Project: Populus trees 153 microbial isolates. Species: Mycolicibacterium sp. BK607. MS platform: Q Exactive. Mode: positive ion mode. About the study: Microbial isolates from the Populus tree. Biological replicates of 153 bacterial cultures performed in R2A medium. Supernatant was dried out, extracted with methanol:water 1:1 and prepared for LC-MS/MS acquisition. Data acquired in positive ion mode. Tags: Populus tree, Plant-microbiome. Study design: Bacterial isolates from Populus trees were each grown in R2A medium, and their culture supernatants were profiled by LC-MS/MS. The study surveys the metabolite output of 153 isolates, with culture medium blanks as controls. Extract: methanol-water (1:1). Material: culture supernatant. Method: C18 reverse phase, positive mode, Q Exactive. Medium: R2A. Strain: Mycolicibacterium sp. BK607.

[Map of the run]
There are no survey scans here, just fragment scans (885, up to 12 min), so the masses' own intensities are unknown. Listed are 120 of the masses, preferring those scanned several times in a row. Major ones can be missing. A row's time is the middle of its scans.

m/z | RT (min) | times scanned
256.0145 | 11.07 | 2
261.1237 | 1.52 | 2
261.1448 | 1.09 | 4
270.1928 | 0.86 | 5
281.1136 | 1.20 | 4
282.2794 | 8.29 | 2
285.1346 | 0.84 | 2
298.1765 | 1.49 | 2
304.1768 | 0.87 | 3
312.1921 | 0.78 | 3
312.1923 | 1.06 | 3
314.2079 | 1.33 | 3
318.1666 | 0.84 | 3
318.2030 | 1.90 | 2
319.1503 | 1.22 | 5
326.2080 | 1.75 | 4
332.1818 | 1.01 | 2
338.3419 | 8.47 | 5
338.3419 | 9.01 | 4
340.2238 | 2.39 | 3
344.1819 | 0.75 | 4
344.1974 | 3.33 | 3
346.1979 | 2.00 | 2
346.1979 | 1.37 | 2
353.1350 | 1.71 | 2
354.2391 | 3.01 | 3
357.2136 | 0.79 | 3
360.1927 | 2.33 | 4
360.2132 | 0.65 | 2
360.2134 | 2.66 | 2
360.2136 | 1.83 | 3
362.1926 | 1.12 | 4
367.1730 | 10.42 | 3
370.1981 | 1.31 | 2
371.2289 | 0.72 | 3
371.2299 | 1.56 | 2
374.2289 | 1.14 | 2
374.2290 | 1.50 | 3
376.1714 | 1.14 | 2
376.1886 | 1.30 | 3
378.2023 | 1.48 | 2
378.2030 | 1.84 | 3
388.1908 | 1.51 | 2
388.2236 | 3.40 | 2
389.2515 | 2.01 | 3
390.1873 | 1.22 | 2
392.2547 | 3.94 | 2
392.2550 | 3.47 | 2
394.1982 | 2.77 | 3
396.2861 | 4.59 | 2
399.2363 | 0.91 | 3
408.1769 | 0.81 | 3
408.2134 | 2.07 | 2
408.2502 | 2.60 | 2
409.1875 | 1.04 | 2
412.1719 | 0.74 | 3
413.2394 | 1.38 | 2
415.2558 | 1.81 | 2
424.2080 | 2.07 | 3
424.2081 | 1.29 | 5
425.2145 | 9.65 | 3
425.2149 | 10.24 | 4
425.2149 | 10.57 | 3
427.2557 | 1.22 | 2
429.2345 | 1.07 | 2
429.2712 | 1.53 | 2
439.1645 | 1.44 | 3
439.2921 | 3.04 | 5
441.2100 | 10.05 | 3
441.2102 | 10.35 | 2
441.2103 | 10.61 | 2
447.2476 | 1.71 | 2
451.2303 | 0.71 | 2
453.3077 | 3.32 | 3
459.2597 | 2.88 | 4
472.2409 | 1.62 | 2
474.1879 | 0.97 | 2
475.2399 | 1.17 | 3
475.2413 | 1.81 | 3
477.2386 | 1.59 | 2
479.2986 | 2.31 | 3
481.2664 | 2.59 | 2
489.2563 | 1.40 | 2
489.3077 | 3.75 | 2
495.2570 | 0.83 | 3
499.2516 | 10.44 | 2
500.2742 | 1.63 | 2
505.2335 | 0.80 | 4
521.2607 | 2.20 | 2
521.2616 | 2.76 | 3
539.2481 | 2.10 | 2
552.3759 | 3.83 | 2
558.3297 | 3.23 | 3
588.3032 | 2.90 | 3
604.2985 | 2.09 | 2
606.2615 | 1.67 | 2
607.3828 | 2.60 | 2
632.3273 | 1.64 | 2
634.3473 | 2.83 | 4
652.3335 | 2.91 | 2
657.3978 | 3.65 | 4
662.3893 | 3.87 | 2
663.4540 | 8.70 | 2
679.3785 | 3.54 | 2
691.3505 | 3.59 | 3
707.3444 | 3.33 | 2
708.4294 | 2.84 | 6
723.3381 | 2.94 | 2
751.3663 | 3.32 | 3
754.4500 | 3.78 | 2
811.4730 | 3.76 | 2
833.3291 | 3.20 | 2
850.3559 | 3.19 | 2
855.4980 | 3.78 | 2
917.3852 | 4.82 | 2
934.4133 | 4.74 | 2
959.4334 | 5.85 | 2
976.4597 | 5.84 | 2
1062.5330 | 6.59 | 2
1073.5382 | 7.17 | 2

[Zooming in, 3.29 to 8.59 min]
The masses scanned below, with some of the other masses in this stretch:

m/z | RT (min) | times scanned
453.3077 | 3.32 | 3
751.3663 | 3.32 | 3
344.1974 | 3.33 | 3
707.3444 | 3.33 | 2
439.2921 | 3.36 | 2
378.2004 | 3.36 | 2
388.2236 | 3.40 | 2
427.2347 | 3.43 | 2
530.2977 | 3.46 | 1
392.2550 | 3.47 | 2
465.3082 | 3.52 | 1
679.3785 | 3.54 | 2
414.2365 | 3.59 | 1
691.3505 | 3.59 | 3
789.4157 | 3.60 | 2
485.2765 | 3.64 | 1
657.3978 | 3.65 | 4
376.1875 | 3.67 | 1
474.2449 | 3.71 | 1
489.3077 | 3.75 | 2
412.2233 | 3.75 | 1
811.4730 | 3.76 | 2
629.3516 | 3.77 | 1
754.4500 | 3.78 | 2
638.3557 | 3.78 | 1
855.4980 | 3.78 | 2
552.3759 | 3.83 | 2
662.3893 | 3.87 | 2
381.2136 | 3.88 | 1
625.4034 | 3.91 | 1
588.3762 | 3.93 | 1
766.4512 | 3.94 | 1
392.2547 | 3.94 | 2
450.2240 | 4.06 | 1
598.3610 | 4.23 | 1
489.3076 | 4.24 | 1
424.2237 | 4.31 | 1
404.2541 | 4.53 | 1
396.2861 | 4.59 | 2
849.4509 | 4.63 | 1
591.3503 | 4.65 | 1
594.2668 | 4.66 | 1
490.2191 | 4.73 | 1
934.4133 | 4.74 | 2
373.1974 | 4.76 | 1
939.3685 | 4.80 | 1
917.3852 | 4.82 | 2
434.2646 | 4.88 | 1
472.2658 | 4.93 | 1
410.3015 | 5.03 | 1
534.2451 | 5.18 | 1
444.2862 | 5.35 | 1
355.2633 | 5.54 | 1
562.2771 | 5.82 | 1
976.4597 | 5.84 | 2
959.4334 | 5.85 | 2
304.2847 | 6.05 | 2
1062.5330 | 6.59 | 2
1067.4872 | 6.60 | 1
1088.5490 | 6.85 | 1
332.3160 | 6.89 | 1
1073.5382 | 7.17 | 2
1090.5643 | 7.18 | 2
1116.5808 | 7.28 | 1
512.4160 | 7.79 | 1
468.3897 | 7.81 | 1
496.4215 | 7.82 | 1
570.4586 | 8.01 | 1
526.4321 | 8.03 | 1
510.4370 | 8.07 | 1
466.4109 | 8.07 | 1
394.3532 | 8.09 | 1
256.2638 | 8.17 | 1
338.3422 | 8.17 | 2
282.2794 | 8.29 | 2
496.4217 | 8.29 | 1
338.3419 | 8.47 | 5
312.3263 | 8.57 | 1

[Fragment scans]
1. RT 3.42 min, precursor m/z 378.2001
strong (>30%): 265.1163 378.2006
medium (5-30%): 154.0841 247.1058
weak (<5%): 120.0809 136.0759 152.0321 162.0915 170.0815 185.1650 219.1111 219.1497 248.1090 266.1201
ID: Likely formula C17H29N3O5 ([M+Na]+, ion C17H29N3NaO5+). (p = 0.98).
Chance of each structure for C17H29N3O5 [M+Na]+:
CC(C)CC(NC(=O)C(CC(C)C)NC(=O)C1CCC(=O)N1)C(=O)O (in silico) 0.05
CCC(C)C(NC(=O)C1CCC(=O)N1)C(=O)NC(CC(C)C)C(=O)O (in silico) 0.04
CCC(C)C(NC(=O)C(NC(=O)C1CCC(=O)N1)C(C)CC)C(=O)O (in silico) 0.03
CCC(C)C(NC(=O)C(CC(C)C)NC(=O)C1CCC(=O)N1)C(=O)O (in silico) 0.03
other 0.85
Peak formulas, by exact mass:
m/z 378.2006 C17H29N3NaO5+ (precursor)
m/z 265.1163 C11H18N2NaO4+
m/z 247.1058 C11H16N2NaO3+
m/z 219.1497 C13H19N2O+
m/z 219.1111 C10H16N2NaO2+
m/z 154.0841 C6H13NNaO2+

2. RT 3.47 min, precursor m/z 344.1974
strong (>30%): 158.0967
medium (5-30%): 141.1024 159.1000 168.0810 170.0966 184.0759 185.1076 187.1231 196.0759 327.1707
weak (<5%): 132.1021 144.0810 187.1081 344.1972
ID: Likely formula C19H25N3O3 ([M+H]+, ion C19H26N3O3+). (p = 1.00).
Chance of each structure for C19H25N3O3 [M+H]+:
CCC(C)C(NC(=O)C1Cc2c([nH]c3ccccc23)C(C)N1)C(=O)O (in silico) 0.11
CC(C)CC(NC(=O)C1Cc2c([nH]c3ccccc23)C(C)N1)C(=O)O (in silico) 0.03
other 0.86
Peak formulas, by exact mass:
m/z 344.1972 C19H26N3O3+ (precursor)
m/z 327.1707 C19H23N2O3+ loss of NH3
m/z 196.0759 C13H10NO+
m/z 187.1231 C12H15N2+
m/z 187.1081 C8H15N2O3+
m/z 185.1076 C12H13N2+
m/z 184.0759 C12H10NO+
m/z 170.0966 C12H12N+
m/z 168.0810 C12H10N+
m/z 158.0967 C11H12N+
m/z 144.0810 C10H10N+
m/z 141.1024 C7H13N2O+
m/z 132.1021 C6H14NO2+

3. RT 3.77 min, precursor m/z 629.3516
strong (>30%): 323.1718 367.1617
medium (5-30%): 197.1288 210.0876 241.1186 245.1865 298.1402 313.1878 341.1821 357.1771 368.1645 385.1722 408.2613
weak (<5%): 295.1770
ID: Tentative composition C28H49N6O10+. (p = 0.65).
Peak formulas, by exact mass:
m/z 408.2613 C20H34N5O4+
m/z 385.1722 C16H25N4O7+
m/z 367.1617 C16H23N4O6+
m/z 323.1718 C15H23N4O4+
m/z 313.1878 C14H25N4O4+
m/z 298.1402 C13H20N3O5+
m/z 295.1770 C14H23N4O3+
m/z 245.1865 C12H25N2O3+
m/z 241.1186 C11H17N2O4+
m/z 210.0876 C9H12N3O3+
m/z 197.1288 C10H17N2O2+

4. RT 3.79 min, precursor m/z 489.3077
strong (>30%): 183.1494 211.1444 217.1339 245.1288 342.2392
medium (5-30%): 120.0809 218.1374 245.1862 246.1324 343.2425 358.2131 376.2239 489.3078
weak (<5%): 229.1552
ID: Likely formula C26H40N4O5 ([M+H]+, ion C26H41N4O5+). (p = 1.00). Likely class: Polypeptides.
Peak formulas, by exact mass:
m/z 489.3078 C26H41N4O5+ (precursor)
m/z 376.2239 C20H30N3O4+
m/z 358.2131 C20H28N3O3+
m/z 342.2392 C17H32N3O4+
m/z 245.1862 C12H25N2O3+
m/z 245.1288 C14H17N2O2+
m/z 229.1552 C11H21N2O3+
m/z 217.1339 C13H17N2O+
m/z 211.1444 C11H19N2O2+
m/z 183.1494 C10H19N2O+

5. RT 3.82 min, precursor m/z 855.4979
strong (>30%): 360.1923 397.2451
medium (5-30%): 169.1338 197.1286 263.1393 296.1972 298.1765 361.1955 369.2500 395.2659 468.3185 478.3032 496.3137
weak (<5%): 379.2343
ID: Tentatively CC(C)C(NC(=O)C(NC(=O)C1CCCN1C(=O)C(N)C(C)O)C(C)C)C(=O)NC(C(=O)N1CCCC1C(=O)N1CCCC1C(=O)NC(Cc1ccccc1)C(=O)O)C(C)C or a related isomer (C43H66N8O10, [M+H]+). (p = 0.63). Likely class: Polypeptides.
Peak formulas, by exact mass:
m/z 298.1765 C14H24N3O4+
m/z 296.1972 C15H26N3O3+
m/z 263.1393 C14H19N2O3+
m/z 197.1286 C10H17N2O2+
m/z 169.1338 C9H17N2O+

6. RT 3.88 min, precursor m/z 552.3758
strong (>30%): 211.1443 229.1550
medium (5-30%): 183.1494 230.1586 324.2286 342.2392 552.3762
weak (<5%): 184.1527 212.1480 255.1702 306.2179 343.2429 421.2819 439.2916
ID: Likely formula C28H49N5O6 ([M+H]+, ion C28H50N5O6+). (p = 0.98).
Chance of each structure for C28H49N5O6 [M+H]+:
CC(C)CC(N)C(=O)N1CCCC1C(=O)NC(CC(C)C)C(=O)N1CCCC1C(=O)NC(CC(C)C)C(=O)O 0.33
CCC(C)C(N)C(=O)N1CCCC1C(=O)NC(C(=O)N1CCCC1C(=O)NC(C(=O)O)C(C)CC)C(C)CC (in silico) 0.10
other 0.57
Peak formulas, by exact mass:
m/z 552.3762 C28H50N5O6+ (precursor)
m/z 342.2392 C17H32N3O4+
m/z 324.2286 C17H30N3O3+
m/z 229.1550 C11H21N2O3+
m/z 211.1443 C11H19N2O2+
m/z 183.1494 C10H19N2O+

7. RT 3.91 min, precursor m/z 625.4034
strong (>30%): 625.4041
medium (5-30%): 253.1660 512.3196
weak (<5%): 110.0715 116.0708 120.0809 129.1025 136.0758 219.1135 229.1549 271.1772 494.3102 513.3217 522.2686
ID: Tentative composition C29H53N8O7+. (p = 0.61).
Peak formulas, by exact mass:
m/z 625.4041 C29H53N8O7+ (precursor)
m/z 512.3196 C23H42N7O6+
m/z 271.1772 C12H23N4O3+
m/z 253.1660 C12H21N4O2+
m/z 229.1549 C11H21N2O3+
m/z 219.1135 C12H15N2O2+
m/z 136.0758 C8H10NO+
m/z 116.0708 C5H10NO2+
m/z 110.0715 C5H8N3+

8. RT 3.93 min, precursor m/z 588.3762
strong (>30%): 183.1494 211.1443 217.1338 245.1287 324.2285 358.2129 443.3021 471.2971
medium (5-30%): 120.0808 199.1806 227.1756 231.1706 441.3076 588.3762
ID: Likely formula C31H49N5O6 ([M+H]+, ion C31H50N5O6+). (p = 1.00).
Chance of each structure for C31H49N5O6 [M+H]+:
CCC(C)C(NC(=O)C(NC(=O)C1CCCN1C(=O)C(N)Cc1ccccc1)C(C)CC)C(=O)NC(C(=O)O)C(C)C 0.15
CCC(C)C(NC(=O)C1CCCN1C(=O)C(N)Cc1ccccc1)C(=O)NC(CC(C)C)C(=O)NC(C(=O)O)C(C)C 0.04
other 0.81
Peak formulas, by exact mass:
m/z 588.3762 C31H50N5O6+ (precursor)
m/z 471.2971 C26H39N4O4+
m/z 443.3021 C25H39N4O3+
m/z 441.3076 C22H41N4O5+
m/z 358.2129 C20H28N3O3+
m/z 324.2285 C17H30N3O3+
m/z 245.1287 C14H17N2O2+
m/z 231.1706 C11H23N2O3+
m/z 227.1756 C12H23N2O2+
m/z 217.1338 C13H17N2O+
m/z 211.1443 C11H19N2O2+
m/z 199.1806 C11H23N2O+
m/z 183.1494 C10H19N2O+

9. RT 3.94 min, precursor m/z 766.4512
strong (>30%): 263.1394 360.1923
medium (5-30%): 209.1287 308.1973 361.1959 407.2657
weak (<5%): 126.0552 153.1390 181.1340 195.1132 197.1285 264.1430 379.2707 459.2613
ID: Likely formula C40H59N7O8 ([M+H]+, ion C40H60N7O8+). (p = 0.74).
Peak formulas, by exact mass:
m/z 308.1973 C16H26N3O3+
m/z 263.1394 C14H19N2O3+
m/z 209.1287 C11H17N2O2+

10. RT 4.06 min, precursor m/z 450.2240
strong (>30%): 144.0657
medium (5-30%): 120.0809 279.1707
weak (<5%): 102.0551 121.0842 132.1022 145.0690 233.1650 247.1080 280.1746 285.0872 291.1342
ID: Likely formula C22H31N3O7 ([M+H]+, ion C22H32N3O7+). (p = 0.74).
Chance of each structure for C22H31N3O7 [M+H]+:
CC(C)NC(=O)C(Cc1ccccc1)NC(=O)C(C)OC(=O)C(C)NC(=O)CCC(=O)O 0.07
CCC(C)C(NC(=O)C(Cc1ccccc1)NC(=O)C(C)NC(=O)CCC(=O)O)C(=O)O (in silico) 0.04
CCC(C)C(NC(=O)C(Cc1ccccc1)NC(=O)C(CCC(=O)O)NC(C)=O)C(=O)O (in silico) 0.03
other 0.86
Peak formulas, by exact mass:
m/z 279.1707 C15H23N2O3+
m/z 247.1080 C13H15N2O3+
m/z 144.0657 C6H10NO3+

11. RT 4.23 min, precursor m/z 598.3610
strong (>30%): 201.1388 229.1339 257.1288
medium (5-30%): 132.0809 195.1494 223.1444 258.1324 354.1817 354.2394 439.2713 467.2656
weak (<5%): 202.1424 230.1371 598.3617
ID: Likely formula C32H47N5O6 ([M+H]+, ion C32H48N5O6+). (p = 0.79). Likely class: Carboxylic acids and derivatives.
Peak formulas, by exact mass:
m/z 598.3617 C32H48N5O6+ (precursor)
m/z 467.2656 C26H35N4O4+
m/z 439.2713 C25H35N4O3+
m/z 354.2394 C18H32N3O4+
m/z 354.1817 C20H24N3O3+
m/z 257.1288 C15H17N2O2+
m/z 229.1339 C14H17N2O+
m/z 223.1444 C12H19N2O2+
m/z 201.1388 C13H17N2+
m/z 195.1494 C11H19N2O+
m/z 132.0809 C9H10N+

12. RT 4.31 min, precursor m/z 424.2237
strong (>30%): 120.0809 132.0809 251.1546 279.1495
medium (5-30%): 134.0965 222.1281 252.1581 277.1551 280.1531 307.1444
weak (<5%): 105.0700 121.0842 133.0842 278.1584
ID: Likely formula C24H29N3O4 ([M+H]+, ion C24H30N3O4+). (p = 0.85). Likely class: Carboxylic acids and derivatives.
Peak formulas, by exact mass:
m/z 307.1444 C19H19N2O2+
m/z 279.1495 C18H19N2O+
m/z 277.1551 C15H21N2O3+
m/z 251.1546 C17H19N2+
m/z 222.1281 C16H16N+
m/z 134.0965 C9H12N+
m/z 132.0809 C9H10N+

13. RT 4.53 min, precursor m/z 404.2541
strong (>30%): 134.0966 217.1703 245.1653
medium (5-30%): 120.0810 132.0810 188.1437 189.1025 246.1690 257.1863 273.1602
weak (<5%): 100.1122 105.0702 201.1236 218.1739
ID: Likely formula C22H33N3O4 ([M+H]+, ion C22H34N3O4+). (p = 0.88).
Peak formulas, by exact mass:
m/z 273.1602 C16H21N2O2+
m/z 257.1863 C13H25N2O3+
m/z 245.1653 C15H21N2O+
m/z 217.1703 C14H21N2+
m/z 201.1236 C9H17N2O3+
m/z 189.1025 C11H13N2O+
m/z 188.1437 C13H18N+
m/z 134.0966 C9H12N+
m/z 132.0810 C9H10N+

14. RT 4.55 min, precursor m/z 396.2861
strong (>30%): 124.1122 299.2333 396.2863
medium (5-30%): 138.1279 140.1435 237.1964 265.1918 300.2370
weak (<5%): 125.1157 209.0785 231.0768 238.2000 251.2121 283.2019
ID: Likely formula C21H37N3O4 ([M+H]+, ion C21H38N3O4+). (p = 0.90).
Peak formulas, by exact mass:
m/z 396.2863 C21H38N3O4+ (precursor)
m/z 299.2333 C16H31N2O3+ loss of C5H7NO
m/z 265.1918 C15H25N2O2+
m/z 237.1964 C14H25N2O+
m/z 140.1435 C9H18N+
m/z 138.1279 C9H16N+
m/z 124.1122 C8H14N+

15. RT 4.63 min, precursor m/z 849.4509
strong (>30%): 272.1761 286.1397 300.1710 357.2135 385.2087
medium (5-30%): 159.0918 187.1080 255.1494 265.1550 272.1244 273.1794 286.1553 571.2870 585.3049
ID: Tentatively CCC(C)C(NC(=O)C(N)Cc1c[nH]c2ccccc12)C(=O)NC(CC(C)C)C(=O)NCC(=O)NC(CC(=O)O)C(=O)NC(C(=O)NC(Cc1ccccc1)C(=O)O)C(C)C or a related isomer (C43H60N8O10, [M+H]+). (p = 0.52). Likely class: Polypeptides.
Peak formulas, by exact mass:
m/z 571.2870 C28H39N6O7+
m/z 300.1710 C17H22N3O2+
m/z 286.1553 C16H20N3O2+
m/z 286.1397 C12H20N3O5+
m/z 272.1761 C16H22N3O+
m/z 272.1244 C11H18N3O5+
m/z 265.1550 C14H21N2O3+
m/z 255.1494 C16H19N2O+
m/z 187.1080 C8H15N2O3+
m/z 159.0918 C10H11N2+

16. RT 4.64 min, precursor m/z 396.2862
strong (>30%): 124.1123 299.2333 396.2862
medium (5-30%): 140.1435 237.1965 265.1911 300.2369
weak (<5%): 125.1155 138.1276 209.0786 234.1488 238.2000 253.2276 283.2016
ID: Likely formula C21H37N3O4 ([M+H]+, ion C21H38N3O4+). (p = 0.90).
Peak formulas, by exact mass:
m/z 396.2862 C21H38N3O4+ (precursor)
m/z 299.2333 C16H31N2O3+ loss of C5H7NO
m/z 265.1911 C15H25N2O2+
m/z 237.1965 C14H25N2O+
m/z 234.1488 C14H20NO2+
m/z 140.1435 C9H18N+
m/z 124.1123 C8H14N+

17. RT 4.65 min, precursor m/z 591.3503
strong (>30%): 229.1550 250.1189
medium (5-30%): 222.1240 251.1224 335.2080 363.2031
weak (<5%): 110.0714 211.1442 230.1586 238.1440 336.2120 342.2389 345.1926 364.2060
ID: Tentative composition C29H47N6O7+. (p = 0.59).
Peak formulas, by exact mass:
m/z 363.2031 C18H27N4O4+
m/z 250.1189 C12H16N3O3+
m/z 229.1550 C11H21N2O3+
m/z 222.1240 C11H16N3O2+

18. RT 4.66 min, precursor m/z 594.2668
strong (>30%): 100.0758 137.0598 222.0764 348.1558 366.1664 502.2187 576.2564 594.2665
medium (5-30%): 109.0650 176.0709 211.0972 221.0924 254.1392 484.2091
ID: Mass differences fit H2O to 576.2564. Small ions: 109.0650 C7H9O+, 100.0758 C5H10NO+. Ranked ion formulas (unconfirmed): C29H44N3O6S2+ 0.42; C28H40N3O11+ 0.30.

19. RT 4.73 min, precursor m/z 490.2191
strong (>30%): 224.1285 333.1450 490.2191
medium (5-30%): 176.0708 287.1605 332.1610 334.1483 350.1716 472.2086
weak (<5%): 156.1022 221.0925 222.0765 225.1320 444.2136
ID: Likely formula C24H31N3O8 ([M+H]+, ion C24H32N3O8+). (p = 0.90). Likely class: Carboxylic acids and derivatives.
Peak formulas, by exact mass:
m/z 490.2191 C24H32N3O8+ (precursor)
m/z 472.2086 C24H30N3O7+ loss of H2O
m/z 444.2136 C23H30N3O6+ loss of CH2O2
m/z 350.1716 C17H24N3O5+
m/z 333.1450 C17H21N2O5+
m/z 332.1610 C17H22N3O4+
m/z 287.1605 C13H23N2O5+
m/z 224.1285 C12H18NO3+
m/z 222.0765 C11H12NO4+
m/z 221.0925 C11H13N2O3+
m/z 176.0708 C10H10NO2+
m/z 156.1022 C8H14NO2+

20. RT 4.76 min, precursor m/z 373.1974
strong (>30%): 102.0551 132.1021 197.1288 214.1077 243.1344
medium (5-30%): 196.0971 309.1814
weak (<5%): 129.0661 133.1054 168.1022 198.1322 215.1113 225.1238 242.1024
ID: Likely formula C17H28N2O7 ([M+H]+, ion C17H29N2O7+). (p = 1.00). Likely class: Carboxylic acids and derivatives.
Peak formulas, by exact mass:
m/z 309.1814 C16H25N2O4+ loss of CH2O2 + H2O
m/z 243.1344 C11H19N2O4+
m/z 242.1024 C11H16NO5+
m/z 214.1077 C10H16NO4+
m/z 197.1288 C10H17N2O2+
m/z 196.0971 C10H14NO3+
m/z 132.1021 C6H14NO2+
m/z 129.0661 C5H9N2O2+
m/z 102.0551 C4H8NO2+

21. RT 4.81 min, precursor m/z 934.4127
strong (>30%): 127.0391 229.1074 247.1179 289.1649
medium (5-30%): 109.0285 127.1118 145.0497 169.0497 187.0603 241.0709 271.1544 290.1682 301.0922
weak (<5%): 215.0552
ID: Small ions: 169.0497 C8H9O4+, 145.0497 C6H9O4+, 127.1118 C8H15O+, 127.0391 C6H7O3+, 109.0285 C6H5O2+.

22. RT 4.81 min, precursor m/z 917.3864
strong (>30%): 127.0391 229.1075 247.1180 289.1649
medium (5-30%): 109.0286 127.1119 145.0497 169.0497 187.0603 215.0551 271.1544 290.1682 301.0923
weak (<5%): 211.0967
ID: Small ions: 169.0497 C8H9O4+, 145.0497 C6H9O4+, 127.1119 C8H15O+, 127.0391 C6H7O3+, 109.0286 C6H5O2+.

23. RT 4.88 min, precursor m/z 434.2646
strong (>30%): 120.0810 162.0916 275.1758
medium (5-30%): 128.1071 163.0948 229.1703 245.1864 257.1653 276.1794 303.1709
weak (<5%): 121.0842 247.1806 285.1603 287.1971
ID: Likely formula C23H35N3O5 ([M+H]+, ion C23H36N3O5+). (p = 0.99).
Peak formulas, by exact mass:
m/z 303.1709 C17H23N2O3+
m/z 285.1603 C17H21N2O2+
m/z 275.1758 C16H23N2O2+
m/z 257.1653 C16H21N2O+
m/z 245.1864 C12H25N2O3+
m/z 229.1703 C15H21N2+
m/z 162.0916 C10H12NO+
m/z 128.1071 C7H14NO+

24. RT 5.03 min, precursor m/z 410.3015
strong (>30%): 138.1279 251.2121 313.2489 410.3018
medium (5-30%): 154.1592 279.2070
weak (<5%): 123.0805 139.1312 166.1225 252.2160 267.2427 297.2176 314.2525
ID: Likely formula C22H39N3O4 ([M+H]+, ion C22H40N3O4+). (p = 0.90). Likely class: Carboxylic acids and derivatives.
Peak formulas, by exact mass:
m/z 410.3018 C22H40N3O4+ (precursor)
m/z 313.2489 C17H33N2O3+ loss of C5H7NO
m/z 297.2176 C16H29N2O3+
m/z 279.2070 C16H27N2O2+
m/z 251.2121 C15H27N2O+
m/z 154.1592 C10H20N+
m/z 138.1279 C9H16N+

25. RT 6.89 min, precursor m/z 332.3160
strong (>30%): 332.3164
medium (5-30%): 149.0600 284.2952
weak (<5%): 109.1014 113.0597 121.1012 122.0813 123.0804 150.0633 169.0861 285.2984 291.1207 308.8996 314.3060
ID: Tentative composition C19H42NO3+. (p = 0.85).
Peak formulas, by exact mass:
m/z 332.3164 C19H42NO3+ (precursor)
m/z 314.3060 C19H40NO2+ loss of H2O
m/z 284.2952 C18H38NO+ loss of CH4O2
m/z 123.0804 C8H11O+
m/z 122.0813 C4H12NO3+
m/z 121.1012 C9H13+
m/z 113.0597 C6H9O2+
m/z 109.1014 C8H13+

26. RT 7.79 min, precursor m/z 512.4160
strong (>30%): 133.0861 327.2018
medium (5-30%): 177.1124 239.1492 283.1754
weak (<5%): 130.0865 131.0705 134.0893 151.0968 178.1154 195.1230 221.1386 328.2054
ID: Likely formula C26H54O8 ([M+NH4]+, ion C26H58NO8+). (p = 0.96). Likely class: Organooxygen compounds.
Chance of each structure for C26H54O8 [M+NH4]+:
Dodecylheptaglycol, CCCCCCCCCCCCOCCOCCOCCOCCOCCOCCOCCO 0.38
CCCCCCCCCCC(C)OCCOCCOCCOCCOCCOCCOCCO (in silico) 0.04
CCCCCCCC(CCCC)OCCOCCOCCOCCOCCOCCOCCO 0.04
other 0.54
Peak formulas, by exact mass:
m/z 327.2018 C14H31O8+
m/z 283.1754 C12H27O7+
m/z 239.1492 C10H23O6+
m/z 221.1386 C10H21O5+
m/z 177.1124 C8H17O4+
m/z 133.0861 C6H13O3+

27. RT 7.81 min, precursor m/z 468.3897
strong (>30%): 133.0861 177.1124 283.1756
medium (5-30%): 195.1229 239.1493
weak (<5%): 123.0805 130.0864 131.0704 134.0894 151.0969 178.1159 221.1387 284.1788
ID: Likely formula C24H50O7 ([M+NH4]+, ion C24H54NO7+). (p = 0.96).
Peak formulas, by exact mass:
m/z 283.1756 C12H27O7+
m/z 239.1493 C10H23O6+
m/z 195.1229 C8H19O5+

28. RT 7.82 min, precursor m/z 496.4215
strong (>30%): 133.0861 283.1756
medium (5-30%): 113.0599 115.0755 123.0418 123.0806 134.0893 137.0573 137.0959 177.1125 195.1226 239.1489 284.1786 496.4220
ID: Likely formula C26H54O7 ([M+NH4]+, ion C26H58NO7+). (p = 0.90).
Chance of each structure for C26H54O7 [M+NH4]+:
3,6,9,12,15,18-Hexaoxadotriacontan-1-ol, CCCCCCCCCCCCCCOCCOCCOCCOCCOCCOCCO 0.43
CCCCCCCCCCCCC(C)OCCOCCOCCOCCOCCOCCO (in silico) 0.07
other 0.50
Peak formulas, by exact mass:
m/z 496.4220 C26H58NO7+ (precursor)
m/z 283.1756 C12H27O7+
m/z 239.1489 C10H23O6+
m/z 195.1226 C8H19O5+
m/z 137.0959 C9H13O+
m/z 123.0806 C8H11O+
m/z 115.0755 C6H11O2+
m/z 113.0599 C6H9O2+

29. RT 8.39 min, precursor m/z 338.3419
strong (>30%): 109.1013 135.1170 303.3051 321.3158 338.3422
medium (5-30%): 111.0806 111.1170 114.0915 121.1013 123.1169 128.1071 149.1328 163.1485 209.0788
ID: Tentative: FA 22:1 amide (C22H43NO, [M+H]+). Double-bond position and branching are not determined.
Peak formulas, by exact mass:
m/z 338.3422 C22H44NO+ (precursor)
m/z 321.3158 C22H41O+ loss of NH3
m/z 303.3051 C22H39+ loss of H2O + NH3
m/z 163.1485 C12H19+
m/z 149.1328 C11H17+
m/z 135.1170 C10H15+
m/z 128.1071 C7H14NO+
m/z 123.1169 C9H15+
m/z 121.1013 C9H13+
m/z 114.0915 C6H12NO+
m/z 111.1170 C8H15+
m/z 109.1013 C8H13+

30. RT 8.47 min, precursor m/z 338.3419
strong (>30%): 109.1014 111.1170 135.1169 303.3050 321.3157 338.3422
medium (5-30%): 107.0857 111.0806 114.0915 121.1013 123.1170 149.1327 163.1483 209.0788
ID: Level 3: C22H43NO | [M+H]+ | FA 22:1 amide or isomer.
Peak formulas, by exact mass:
m/z 338.3422 C22H44NO+ (precursor)
m/z 321.3157 C22H41O+ loss of NH3
m/z 303.3050 C22H39+ loss of H2O + NH3
m/z 163.1483 C12H19+
m/z 149.1327 C11H17+
m/z 135.1169 C10H15+
m/z 123.1170 C9H15+
m/z 121.1013 C9H13+
m/z 114.0915 C6H12NO+
m/z 111.1170 C8H15+
m/z 109.1014 C8H13+

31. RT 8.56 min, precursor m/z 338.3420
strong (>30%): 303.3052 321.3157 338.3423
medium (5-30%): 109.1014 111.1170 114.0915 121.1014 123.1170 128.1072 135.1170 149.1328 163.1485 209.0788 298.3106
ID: Tentative: FA 22:1 amide (C22H43NO, [M+H]+).
Peak formulas, by exact mass:
m/z 338.3423 C22H44NO+ (precursor)
m/z 321.3157 C22H41O+ loss of NH3
m/z 303.3052 C22H39+ loss of H2O + NH3
m/z 163.1485 C12H19+
m/z 149.1328 C11H17+
m/z 135.1170 C10H15+
m/z 128.1072 C7H14NO+
m/z 123.1170 C9H15+
m/z 121.1014 C9H13+
m/z 114.0915 C6H12NO+
m/z 111.1170 C8H15+
m/z 109.1014 C8H13+

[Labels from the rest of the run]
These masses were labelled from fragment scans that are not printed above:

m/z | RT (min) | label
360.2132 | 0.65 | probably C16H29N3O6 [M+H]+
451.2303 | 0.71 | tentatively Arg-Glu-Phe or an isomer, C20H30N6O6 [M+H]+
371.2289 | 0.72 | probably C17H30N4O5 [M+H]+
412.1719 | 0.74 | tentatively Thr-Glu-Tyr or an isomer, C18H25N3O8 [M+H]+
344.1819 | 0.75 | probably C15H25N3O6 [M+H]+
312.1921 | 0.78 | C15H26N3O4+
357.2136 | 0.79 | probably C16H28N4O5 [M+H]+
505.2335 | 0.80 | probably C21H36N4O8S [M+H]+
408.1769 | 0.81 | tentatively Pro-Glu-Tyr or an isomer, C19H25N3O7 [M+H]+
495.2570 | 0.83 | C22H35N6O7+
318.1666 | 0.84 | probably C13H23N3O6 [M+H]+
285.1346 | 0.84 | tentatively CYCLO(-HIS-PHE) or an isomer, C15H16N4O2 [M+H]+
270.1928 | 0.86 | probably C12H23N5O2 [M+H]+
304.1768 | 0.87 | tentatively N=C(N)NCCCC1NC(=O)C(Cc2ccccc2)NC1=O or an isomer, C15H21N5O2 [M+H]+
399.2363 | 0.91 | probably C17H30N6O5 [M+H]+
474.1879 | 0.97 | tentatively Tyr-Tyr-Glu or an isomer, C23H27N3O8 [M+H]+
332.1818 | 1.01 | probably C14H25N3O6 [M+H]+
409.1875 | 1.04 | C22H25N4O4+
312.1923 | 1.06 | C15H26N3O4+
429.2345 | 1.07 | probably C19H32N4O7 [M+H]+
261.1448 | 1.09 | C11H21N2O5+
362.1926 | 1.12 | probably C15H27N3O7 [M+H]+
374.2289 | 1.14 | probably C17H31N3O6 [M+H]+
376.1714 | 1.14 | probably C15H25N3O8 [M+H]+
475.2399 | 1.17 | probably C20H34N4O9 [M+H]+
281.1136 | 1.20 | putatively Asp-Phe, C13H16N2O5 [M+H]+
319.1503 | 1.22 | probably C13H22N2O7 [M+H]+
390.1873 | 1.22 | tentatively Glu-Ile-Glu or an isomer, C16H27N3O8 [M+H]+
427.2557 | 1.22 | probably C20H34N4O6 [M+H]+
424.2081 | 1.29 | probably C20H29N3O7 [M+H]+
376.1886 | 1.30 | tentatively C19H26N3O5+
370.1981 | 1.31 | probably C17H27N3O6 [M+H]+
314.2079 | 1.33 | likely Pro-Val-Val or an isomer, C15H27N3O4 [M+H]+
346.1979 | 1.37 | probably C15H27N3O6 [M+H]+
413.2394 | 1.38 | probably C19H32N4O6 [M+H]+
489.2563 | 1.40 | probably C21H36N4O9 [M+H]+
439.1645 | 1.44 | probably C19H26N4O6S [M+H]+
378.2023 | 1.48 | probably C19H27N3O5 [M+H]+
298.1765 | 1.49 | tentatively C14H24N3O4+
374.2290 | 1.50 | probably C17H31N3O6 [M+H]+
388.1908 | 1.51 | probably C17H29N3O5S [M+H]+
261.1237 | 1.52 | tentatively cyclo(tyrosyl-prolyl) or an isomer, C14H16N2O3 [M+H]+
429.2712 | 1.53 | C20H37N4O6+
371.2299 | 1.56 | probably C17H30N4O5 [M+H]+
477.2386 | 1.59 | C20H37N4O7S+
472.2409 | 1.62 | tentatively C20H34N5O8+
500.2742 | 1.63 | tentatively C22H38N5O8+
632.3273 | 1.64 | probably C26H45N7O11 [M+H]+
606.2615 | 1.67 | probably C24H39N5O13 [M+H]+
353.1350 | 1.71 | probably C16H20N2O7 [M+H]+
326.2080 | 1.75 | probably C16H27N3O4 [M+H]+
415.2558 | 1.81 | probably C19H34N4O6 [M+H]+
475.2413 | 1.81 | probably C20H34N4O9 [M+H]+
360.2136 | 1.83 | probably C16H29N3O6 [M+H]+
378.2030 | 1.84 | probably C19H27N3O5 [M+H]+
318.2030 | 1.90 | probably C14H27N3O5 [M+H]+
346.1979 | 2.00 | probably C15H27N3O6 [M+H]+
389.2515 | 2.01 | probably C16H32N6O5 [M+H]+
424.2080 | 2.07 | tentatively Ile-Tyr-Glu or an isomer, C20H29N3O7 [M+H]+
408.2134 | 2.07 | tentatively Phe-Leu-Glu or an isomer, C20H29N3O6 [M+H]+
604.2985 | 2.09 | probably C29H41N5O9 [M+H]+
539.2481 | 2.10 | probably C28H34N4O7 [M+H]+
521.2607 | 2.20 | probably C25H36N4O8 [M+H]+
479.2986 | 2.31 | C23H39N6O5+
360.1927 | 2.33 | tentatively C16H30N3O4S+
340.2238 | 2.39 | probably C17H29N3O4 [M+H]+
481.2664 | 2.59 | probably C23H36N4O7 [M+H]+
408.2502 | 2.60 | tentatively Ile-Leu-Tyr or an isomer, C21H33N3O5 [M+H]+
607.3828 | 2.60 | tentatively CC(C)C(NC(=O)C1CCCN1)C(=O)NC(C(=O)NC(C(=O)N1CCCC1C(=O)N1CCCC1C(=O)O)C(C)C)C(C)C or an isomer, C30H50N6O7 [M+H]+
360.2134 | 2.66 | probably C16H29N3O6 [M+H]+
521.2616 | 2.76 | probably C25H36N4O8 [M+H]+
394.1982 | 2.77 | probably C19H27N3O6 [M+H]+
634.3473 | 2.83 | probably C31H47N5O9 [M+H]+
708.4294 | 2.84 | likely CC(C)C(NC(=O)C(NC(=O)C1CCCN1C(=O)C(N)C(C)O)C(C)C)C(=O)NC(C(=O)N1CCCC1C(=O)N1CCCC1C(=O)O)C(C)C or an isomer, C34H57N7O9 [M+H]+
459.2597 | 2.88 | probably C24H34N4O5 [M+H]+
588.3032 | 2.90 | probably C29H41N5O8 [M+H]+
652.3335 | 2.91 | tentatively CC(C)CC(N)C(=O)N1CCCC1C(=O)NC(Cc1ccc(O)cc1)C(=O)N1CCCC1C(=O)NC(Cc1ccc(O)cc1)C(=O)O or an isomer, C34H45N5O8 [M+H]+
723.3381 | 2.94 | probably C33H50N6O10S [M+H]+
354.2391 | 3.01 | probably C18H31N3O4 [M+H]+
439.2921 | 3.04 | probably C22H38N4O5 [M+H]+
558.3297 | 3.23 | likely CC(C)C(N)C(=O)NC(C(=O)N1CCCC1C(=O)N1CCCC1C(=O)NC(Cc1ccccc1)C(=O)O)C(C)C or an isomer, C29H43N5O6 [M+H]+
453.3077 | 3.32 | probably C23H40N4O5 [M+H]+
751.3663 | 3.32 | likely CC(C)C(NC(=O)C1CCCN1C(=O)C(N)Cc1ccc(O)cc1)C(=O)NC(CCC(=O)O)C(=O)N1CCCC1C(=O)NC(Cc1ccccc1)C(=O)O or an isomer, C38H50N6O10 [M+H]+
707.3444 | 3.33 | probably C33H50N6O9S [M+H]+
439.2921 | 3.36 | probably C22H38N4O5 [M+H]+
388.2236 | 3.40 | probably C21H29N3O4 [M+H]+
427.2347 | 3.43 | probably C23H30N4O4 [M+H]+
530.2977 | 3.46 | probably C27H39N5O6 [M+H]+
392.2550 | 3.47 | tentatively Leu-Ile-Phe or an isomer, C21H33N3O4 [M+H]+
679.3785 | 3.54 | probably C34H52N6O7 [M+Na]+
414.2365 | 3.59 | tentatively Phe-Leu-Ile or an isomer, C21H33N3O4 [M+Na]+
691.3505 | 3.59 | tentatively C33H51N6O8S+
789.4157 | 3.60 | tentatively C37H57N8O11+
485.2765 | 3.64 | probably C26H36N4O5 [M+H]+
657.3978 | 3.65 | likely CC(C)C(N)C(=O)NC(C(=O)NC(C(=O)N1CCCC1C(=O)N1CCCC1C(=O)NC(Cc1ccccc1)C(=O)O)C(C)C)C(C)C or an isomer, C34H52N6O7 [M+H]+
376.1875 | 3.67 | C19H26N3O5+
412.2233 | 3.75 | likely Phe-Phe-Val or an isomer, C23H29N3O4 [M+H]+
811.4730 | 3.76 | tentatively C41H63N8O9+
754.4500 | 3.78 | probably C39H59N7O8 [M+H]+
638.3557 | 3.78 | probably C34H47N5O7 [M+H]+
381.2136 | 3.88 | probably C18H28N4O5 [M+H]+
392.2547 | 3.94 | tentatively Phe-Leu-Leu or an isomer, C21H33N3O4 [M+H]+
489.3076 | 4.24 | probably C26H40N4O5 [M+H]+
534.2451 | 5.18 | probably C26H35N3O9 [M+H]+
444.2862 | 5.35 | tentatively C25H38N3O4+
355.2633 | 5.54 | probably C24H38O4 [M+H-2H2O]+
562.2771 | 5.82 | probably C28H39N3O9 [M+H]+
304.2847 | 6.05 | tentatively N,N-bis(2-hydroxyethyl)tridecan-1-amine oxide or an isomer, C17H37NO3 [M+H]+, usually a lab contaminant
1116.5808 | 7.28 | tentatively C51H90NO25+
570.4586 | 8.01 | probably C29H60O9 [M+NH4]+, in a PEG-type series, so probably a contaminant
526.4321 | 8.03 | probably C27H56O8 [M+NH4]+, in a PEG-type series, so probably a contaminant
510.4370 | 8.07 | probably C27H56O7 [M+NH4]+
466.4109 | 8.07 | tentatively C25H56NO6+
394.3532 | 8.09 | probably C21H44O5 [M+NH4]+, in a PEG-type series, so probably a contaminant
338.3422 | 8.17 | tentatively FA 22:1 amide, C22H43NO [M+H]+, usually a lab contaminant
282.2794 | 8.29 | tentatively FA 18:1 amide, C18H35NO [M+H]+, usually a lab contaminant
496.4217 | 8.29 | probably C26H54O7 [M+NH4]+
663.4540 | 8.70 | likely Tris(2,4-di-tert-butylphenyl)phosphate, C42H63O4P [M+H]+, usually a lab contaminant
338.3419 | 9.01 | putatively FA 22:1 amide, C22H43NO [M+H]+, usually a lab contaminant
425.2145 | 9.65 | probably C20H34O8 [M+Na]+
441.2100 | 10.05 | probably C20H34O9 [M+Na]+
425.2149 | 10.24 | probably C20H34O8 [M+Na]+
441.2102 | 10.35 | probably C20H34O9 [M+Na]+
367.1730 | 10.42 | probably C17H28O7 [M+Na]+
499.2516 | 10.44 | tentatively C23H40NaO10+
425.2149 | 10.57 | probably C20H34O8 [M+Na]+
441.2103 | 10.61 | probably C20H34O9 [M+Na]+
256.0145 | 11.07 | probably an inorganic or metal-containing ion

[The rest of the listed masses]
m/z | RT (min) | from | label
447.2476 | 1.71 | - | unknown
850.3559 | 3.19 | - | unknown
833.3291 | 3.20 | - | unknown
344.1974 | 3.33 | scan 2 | probably C19H25N3O3 [M+H]+
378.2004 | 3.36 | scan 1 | probably C17H29N3O5 [M+Na]+
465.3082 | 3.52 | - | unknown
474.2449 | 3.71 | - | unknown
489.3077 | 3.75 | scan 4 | probably C26H40N4O5 [M+H]+
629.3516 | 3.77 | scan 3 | tentatively C28H49N6O10+
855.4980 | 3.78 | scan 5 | tentatively CC(C)C(NC(=O)C(NC(=O)C1CCCN1C(=O)C(N)C(C)O)C(C)C)C(=O)NC(C(=O)N1CCCC1C(=O)N1CCCC1C(=O)NC(Cc1ccccc1)C(=O)O)C(C)C or an isomer, C43H66N8O10 [M+H]+
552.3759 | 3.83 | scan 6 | probably C28H49N5O6 [M+H]+
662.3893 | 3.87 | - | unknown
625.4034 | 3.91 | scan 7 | tentatively C29H53N8O7+
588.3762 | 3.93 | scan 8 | probably C31H49N5O6 [M+H]+
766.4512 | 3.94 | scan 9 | probably C40H59N7O8 [M+H]+
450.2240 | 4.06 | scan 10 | probably C22H31N3O7 [M+H]+
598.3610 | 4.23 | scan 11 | probably C32H47N5O6 [M+H]+
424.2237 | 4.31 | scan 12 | probably C24H29N3O4 [M+H]+
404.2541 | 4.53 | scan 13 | probably C22H33N3O4 [M+H]+
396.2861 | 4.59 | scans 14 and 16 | probably C21H37N3O4 [M+H]+
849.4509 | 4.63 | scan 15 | tentatively CCC(C)C(NC(=O)C(N)Cc1c[nH]c2ccccc12)C(=O)NC(CC(C)C)C(=O)NCC(=O)NC(CC(=O)O)C(=O)NC(C(=O)NC(Cc1ccccc1)C(=O)O)C(C)C or an isomer, C43H60N8O10 [M+H]+
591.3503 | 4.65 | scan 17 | tentatively C29H47N6O7+
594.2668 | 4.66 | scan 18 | unknown
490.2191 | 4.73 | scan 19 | probably C24H31N3O8 [M+H]+
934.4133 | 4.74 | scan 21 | unknown
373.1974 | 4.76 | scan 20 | probably C17H28N2O7 [M+H]+
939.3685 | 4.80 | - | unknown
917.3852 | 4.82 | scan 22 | unknown
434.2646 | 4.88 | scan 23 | probably C23H35N3O5 [M+H]+
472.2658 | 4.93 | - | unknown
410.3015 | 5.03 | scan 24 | probably C22H39N3O4 [M+H]+
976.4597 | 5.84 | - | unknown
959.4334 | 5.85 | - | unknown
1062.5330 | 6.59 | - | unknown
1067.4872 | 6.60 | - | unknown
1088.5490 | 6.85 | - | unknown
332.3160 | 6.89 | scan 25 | tentatively C19H42NO3+
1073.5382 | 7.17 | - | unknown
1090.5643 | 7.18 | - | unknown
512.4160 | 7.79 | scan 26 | probably C26H54O8 [M+NH4]+, in a PEG-type series, so probably a contaminant
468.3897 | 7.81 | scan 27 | probably C24H50O7 [M+NH4]+, in a PEG-type series, so probably a contaminant
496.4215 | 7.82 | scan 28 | probably C26H54O7 [M+NH4]+
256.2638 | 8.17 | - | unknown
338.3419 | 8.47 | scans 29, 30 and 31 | tentatively FA 22:1 amide or an isomer, C22H43NO [M+H]+, usually a lab contaminant
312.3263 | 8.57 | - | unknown